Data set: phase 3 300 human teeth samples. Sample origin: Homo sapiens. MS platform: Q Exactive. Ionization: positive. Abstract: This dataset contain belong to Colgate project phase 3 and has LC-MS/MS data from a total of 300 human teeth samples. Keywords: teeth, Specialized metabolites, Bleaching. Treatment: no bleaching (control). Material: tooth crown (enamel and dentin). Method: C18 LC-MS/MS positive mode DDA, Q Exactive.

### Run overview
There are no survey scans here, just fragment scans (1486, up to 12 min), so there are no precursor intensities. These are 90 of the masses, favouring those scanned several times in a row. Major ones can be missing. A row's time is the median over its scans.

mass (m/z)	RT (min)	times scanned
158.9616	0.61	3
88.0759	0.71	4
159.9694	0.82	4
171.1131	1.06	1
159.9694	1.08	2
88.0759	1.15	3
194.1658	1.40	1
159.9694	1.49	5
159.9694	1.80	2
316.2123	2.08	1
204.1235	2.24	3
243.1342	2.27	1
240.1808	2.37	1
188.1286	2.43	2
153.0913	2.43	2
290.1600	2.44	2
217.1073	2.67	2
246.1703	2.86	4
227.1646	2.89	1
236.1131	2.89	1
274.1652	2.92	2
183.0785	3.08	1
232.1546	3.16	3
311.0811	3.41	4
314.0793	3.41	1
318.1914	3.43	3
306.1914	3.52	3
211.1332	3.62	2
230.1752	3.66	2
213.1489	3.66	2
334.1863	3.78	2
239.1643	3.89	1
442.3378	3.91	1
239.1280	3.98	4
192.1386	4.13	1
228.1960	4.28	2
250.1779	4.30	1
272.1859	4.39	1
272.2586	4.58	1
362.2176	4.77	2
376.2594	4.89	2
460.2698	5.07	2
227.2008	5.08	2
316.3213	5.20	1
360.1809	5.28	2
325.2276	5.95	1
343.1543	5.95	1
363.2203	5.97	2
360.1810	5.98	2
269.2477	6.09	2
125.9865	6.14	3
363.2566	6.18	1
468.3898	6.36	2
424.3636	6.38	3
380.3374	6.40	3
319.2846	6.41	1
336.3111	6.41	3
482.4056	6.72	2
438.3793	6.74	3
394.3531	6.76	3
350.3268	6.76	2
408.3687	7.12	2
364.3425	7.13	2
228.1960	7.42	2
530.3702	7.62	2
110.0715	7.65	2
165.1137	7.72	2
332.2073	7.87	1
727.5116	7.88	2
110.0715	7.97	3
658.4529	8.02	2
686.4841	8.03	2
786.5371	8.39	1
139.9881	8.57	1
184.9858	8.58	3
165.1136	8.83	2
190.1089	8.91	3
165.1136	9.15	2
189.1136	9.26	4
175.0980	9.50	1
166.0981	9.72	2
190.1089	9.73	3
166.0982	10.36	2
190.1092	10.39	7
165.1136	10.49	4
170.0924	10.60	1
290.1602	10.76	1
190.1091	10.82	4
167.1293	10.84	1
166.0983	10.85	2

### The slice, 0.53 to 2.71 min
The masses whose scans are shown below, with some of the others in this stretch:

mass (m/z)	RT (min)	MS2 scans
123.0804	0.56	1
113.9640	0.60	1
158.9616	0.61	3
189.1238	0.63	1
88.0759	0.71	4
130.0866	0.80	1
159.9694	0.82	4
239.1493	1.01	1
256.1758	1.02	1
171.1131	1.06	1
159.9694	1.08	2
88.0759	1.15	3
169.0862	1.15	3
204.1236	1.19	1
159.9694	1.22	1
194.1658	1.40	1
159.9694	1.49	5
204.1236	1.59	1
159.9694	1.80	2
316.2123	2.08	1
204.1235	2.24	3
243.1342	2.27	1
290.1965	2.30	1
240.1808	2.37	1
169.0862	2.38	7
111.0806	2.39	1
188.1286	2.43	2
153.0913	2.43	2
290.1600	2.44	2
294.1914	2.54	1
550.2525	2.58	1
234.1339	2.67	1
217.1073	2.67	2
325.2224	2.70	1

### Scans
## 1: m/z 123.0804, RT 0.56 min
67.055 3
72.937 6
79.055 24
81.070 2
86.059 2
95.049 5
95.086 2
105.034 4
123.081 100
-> Ion C8H11O+, likely [M+H]+ of C8H10O; structure open. Estimated probability 0.98.
Assigned peaks:
- 123.081: precursor
- 95.086: C7H11+ (CO lost)
- 95.049: C6H7O+ (C2H4 lost)
- 81.070: C6H9+ (C2H2O lost)
- 79.055: C6H7+ (C2H4O lost)
- 67.055: C5H7+ (C3H4O lost)

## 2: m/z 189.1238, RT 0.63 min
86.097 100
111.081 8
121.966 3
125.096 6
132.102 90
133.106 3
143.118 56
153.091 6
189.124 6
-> Ion C8H17N2O3+, likely [M+H]+ of C8H16N2O3; structure open. Estimated probability 0.96.
Assigned peaks:
- 189.124: precursor
- 143.118: C7H15N2O+ (CH2O2 lost)
- 132.102: C6H14NO2+ (C2H3NO lost)
- 111.081: C7H11O+ (CH6N2O2 lost)
- 86.097: C5H12N+
Ranked candidates for C8H16N2O3 [M+H]+:
- Gly-Ile, CCC(C)C(NC(=O)CN)C(=O)O 15%
- Gly-Leu, CC(C)CC(NC(=O)CN)C(=O)O 12%
- something else 73%

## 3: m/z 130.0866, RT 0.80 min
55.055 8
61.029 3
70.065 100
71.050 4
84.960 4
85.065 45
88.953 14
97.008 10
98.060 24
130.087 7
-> The ion is C6H12NO2+. Estimated probability 1.00.
Assigned peaks:
- 130.087: precursor
- 98.060: C5H8NO+ (CH4O lost)
- 85.065: C5H9O+ (CH3NO lost)
- 70.065: C4H8N+ (C2H4O2 lost)
- 55.055: C4H7+ (C2H5NO2 lost)

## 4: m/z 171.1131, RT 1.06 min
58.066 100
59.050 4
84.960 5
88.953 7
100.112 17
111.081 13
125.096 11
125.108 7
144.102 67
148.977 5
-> The ion is C8H15N2O2+. Estimated probability 1.00. Likely class: Carboxylic acids and derivatives.
Assigned peaks:
- 144.102: C7H14NO2+ (HCN lost)
- 125.108: C7H13N2+ (CH2O2 lost)
- 111.081: C7H11O+ (CH4N2O lost)
- 100.112: C6H14N+ (C2HNO2 lost)
- 59.050: C3H7O+
- 58.066: C3H8N+

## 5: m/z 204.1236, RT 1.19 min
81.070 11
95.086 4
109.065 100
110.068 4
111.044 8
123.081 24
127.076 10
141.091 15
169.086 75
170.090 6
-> Ion C9H18NO4+, likely [M+NH4]+ of C9H14O4; structure open. Estimated probability 0.98. Likely class: Lactones.
Assigned peaks:
- 169.086: C9H13O3+ (H2O + NH3 lost)
- 141.091: C8H13O2+ (CH5NO2 lost)
- 127.076: C7H11O2+ (C2H7NO2 lost)
- 123.081: C8H11O+
- 111.044: C6H7O2+
- 109.065: C7H9O+
- 81.070: C6H9+
Ranked candidates for C9H14O4 [M+NH4]+:
- 3-(2,2-dimethyl-5-oxooxolan-3-yl)propanoic acid, CC1(C)OC(=O)CC1CCC(=O)O 6%
- 3-hydroxy-5,5-dimethyl-3-(2-oxopropyl)oxolan-2-one, CC(=O)CC1(O)CC(C)(C)OC1=O 4%
- something else 90%

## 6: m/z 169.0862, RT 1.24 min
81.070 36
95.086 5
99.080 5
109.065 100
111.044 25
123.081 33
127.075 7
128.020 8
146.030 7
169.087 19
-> The ion is C9H13O3+. Estimated probability 1.00.
Assigned peaks:
- 169.087: precursor
- 127.075: C7H11O2+ (C2H2O lost)
- 123.081: C8H11O+ (CH2O2 lost)
- 111.044: C6H7O2+ (C3H6O lost)
- 109.065: C7H9O+ (C2H4O2 lost)
- 99.080: C6H11O+ (C3H2O2 lost)
- 95.086: C7H11+ (C2H2O3 lost)
- 81.070: C6H9+ (C3H4O3 lost)

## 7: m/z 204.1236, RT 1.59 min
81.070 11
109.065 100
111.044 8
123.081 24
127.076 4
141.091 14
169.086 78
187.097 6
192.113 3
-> The ion is C9H18NO4+. Estimated probability 1.00. Likely class: Lactones.
Assigned peaks:
- 187.097: C9H15O4+ (NH3 lost)
- 169.086: C9H13O3+ (H2O + NH3 lost)
- 141.091: C8H13O2+ (CH5NO2 lost)
- 123.081: C8H11O+
- 111.044: C6H7O2+
- 109.065: C7H9O+
- 81.070: C6H9+

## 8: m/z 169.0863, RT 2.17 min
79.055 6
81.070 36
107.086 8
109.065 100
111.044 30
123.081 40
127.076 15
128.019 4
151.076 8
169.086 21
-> The ion is C9H13O3+. Estimated probability 1.00.
Assigned peaks:
- 169.086: precursor
- 151.076: C9H11O2+ (H2O lost)
- 127.076: C7H11O2+ (C2H2O lost)
- 123.081: C8H11O+ (CH2O2 lost)
- 111.044: C6H7O2+ (C3H6O lost)
- 109.065: C7H9O+ (C2H4O2 lost)
- 107.086: C8H11+ (CH2O3 lost)
- 81.070: C6H9+ (C3H4O3 lost)
- 79.055: C6H7+ (C3H6O3 lost)

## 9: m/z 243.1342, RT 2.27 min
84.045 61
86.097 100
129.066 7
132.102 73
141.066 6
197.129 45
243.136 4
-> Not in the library, but it fragments like Pyroglutamylvaline (CC(C)C(NC(=O)C1CCC(=O)N1)C(=O)O) offset by +14.0157 = +CH2. Likely C11H18N2O4, observed as [M+H]+. Likely change: one more CH2 (methylated form or homolog). The link is tentative.
Assigned peaks:
- 243.136: precursor
- 197.129: C10H17N2O2+ (CH2O2 lost)
- 132.102: C6H14NO2+
- 129.066: C5H9N2O2+
- 86.097: C5H12N+
- 84.045: C4H6NO+

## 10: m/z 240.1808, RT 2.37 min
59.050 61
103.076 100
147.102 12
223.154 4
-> C10H22O5, seen as [M+NH4]+; assigned to Tetraglyme, COCCOCCOCCOCCOC. Estimated probability 0.99. Likely class: Organooxygen compounds.
Assigned peaks:
- 147.102: C7H15O3+
- 103.076: C5H11O2+
- 59.050: C3H7O+
Ranked candidates for C10H22O5 [M+NH4]+:
- Tetraglyme, COCCOCCOCCOCCOC 99%
- something else 1%

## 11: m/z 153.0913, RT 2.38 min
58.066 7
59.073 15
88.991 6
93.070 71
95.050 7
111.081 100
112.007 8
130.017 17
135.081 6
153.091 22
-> The ion is C9H13O2+. Estimated probability 0.99.
Assigned peaks:
- 153.091: precursor
- 135.081: C9H11O+ (H2O lost)
- 111.081: C7H11O+ (C2H2O lost)
- 95.050: C6H7O+ (C3H6O lost)
- 93.070: C7H9+ (C2H4O2 lost)

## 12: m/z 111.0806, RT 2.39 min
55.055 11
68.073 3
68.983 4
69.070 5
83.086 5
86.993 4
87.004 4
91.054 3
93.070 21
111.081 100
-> The ion is C7H11O+. Estimated probability 1.00.
Assigned peaks:
- 111.081: precursor
- 93.070: C7H9+ (H2O lost)
- 83.086: C6H11+ (CO lost)
- 69.070: C5H9+ (C2H2O lost)
- 55.055: C4H7+ (C3H4O lost)

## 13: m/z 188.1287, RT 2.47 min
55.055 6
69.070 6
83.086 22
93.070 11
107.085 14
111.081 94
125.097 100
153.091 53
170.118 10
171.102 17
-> The ion is C9H18NO3+. Estimated probability 1.00. Likely class: Lactones.
Assigned peaks:
- 171.102: C9H15O3+ (NH3 lost)
- 170.118: C9H16NO2+ (H2O lost)
- 153.091: C9H13O2+ (H2O + NH3 lost)
- 125.097: C8H13O+ (CH5NO2 lost)
- 111.081: C7H11O+ (C2H7NO2 lost)
- 107.085: C8H11+
- 93.070: C7H9+
- 83.086: C6H11+
- 69.070: C5H9+
- 55.055: C4H7+

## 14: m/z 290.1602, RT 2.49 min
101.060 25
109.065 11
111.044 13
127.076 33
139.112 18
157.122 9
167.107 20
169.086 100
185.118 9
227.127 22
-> Ion C13H24NO6+, likely [M+NH4]+ of C13H20O6; structure open. Estimated probability 0.92.
Assigned peaks:
- 185.118: C10H17O3+
- 169.086: C9H13O3+
- 167.107: C10H15O2+
- 157.122: C9H17O2+
- 139.112: C9H15O+
- 127.076: C7H11O2+
- 111.044: C6H7O2+
- 109.065: C7H9O+
- 101.060: C5H9O2+
Ranked candidates for C13H20O6 [M+NH4]+:
- 6,8-dioxotridecanedioic acid, O=C(O)CCCCC(=O)CC(=O)CCCCC(=O)O 5%
- CCC1CC(=O)OC(C)CC(=O)OC(C)CC(=O)O1 3%
- CC(C)(CC(=O)CC(=O)CC(C)(C)C(=O)O)C(=O)O (in silico) 3%
- something else 89%

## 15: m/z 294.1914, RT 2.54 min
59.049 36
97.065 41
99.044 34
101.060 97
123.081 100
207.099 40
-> Ion formula probably C13H28NO6+. Estimated probability 0.87.
Assigned peaks:
- 123.081: C8H11O+
- 101.060: C5H9O2+
- 99.044: C5H7O2+
- 97.065: C6H9O+
- 59.049: C3H7O+

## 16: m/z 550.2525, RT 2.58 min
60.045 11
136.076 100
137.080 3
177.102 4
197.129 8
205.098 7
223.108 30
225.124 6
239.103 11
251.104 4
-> The ion is C25H36N5O9+. Estimated probability 0.99.
Assigned peaks:
- 251.104: C12H15N2O4+
- 239.103: C11H15N2O4+
- 225.124: C11H17N2O3+
- 223.108: C11H15N2O3+
- 205.098: C11H13N2O2+
- 197.129: C10H17N2O2+
- 136.076: C8H10NO+
- 60.045: C2H6NO+

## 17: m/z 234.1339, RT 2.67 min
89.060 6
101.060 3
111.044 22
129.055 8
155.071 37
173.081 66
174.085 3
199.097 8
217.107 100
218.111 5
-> The ion is C10H20NO5+. Estimated probability 1.00.
Assigned peaks:
- 217.107: C10H17O5+ (NH3 lost)
- 199.097: C10H15O4+ (H2O + NH3 lost)
- 173.081: C8H13O4+ (C2H7NO lost)
- 155.071: C8H11O3+
- 129.055: C6H9O3+
- 111.044: C6H7O2+
- 89.060: C4H9O2+

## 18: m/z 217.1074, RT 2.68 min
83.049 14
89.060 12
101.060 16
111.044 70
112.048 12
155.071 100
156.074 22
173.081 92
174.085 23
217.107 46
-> The ion is C10H17O5+. Estimated probability 0.99.
Assigned peaks:
- 217.107: precursor
- 173.081: C8H13O4+ (C2H4O lost)
- 155.071: C8H11O3+ (C2H6O2 lost)
- 111.044: C6H7O2+
- 101.060: C5H9O2+
- 89.060: C4H9O2+
- 83.049: C5H7O+

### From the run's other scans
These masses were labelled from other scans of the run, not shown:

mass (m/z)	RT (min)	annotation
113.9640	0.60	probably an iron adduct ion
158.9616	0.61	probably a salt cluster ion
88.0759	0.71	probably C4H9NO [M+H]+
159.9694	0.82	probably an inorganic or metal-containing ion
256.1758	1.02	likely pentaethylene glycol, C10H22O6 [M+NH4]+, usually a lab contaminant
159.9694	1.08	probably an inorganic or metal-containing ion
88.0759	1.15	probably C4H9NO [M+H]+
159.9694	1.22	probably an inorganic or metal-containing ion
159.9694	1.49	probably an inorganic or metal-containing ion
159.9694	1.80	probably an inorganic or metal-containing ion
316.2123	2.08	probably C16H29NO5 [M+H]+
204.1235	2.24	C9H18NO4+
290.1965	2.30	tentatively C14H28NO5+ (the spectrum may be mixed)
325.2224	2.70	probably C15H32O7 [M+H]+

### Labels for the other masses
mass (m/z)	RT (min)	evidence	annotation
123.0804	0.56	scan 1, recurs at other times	probably C8H10O [M+H]+ (perhaps background, or a peak's tail)
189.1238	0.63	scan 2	probably C8H16N2O3 [M+H]+
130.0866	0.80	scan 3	C6H12NO2+
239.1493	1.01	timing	probably [M+H]+ of the molecule that gives 256.1758 (likely pentaethylene glycol), usually a lab contaminant
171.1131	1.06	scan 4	C8H15N2O2+
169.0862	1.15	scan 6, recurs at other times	C9H13O3+ (perhaps background, or a peak's tail)
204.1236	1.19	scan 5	probably C9H14O4 [M+NH4]+
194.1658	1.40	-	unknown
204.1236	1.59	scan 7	C9H18NO4+
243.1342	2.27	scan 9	probably C11H18N2O4 [M+H]+
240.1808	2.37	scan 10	Tetraglyme, C10H22O5 [M+NH4]+, usually a lab contaminant
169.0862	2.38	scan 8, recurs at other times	C9H13O3+ (perhaps background, or a peak's tail)
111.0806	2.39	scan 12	C7H11O+
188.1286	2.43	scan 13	C9H18NO3+
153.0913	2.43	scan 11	C9H13O2+
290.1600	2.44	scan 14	probably C13H20O6 [M+NH4]+
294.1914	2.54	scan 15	tentatively C13H28NO6+
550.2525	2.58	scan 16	C25H36N5O9+
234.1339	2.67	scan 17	C10H20NO5+
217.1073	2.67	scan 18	C10H17O5+

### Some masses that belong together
- At 1.02 min, 2 masses probably come from one molecule, likely pentaethylene glycol (C10H22O6), usually a lab contaminant: 256.1758 [M+NH4]+ and 239.1493 [M+H]+.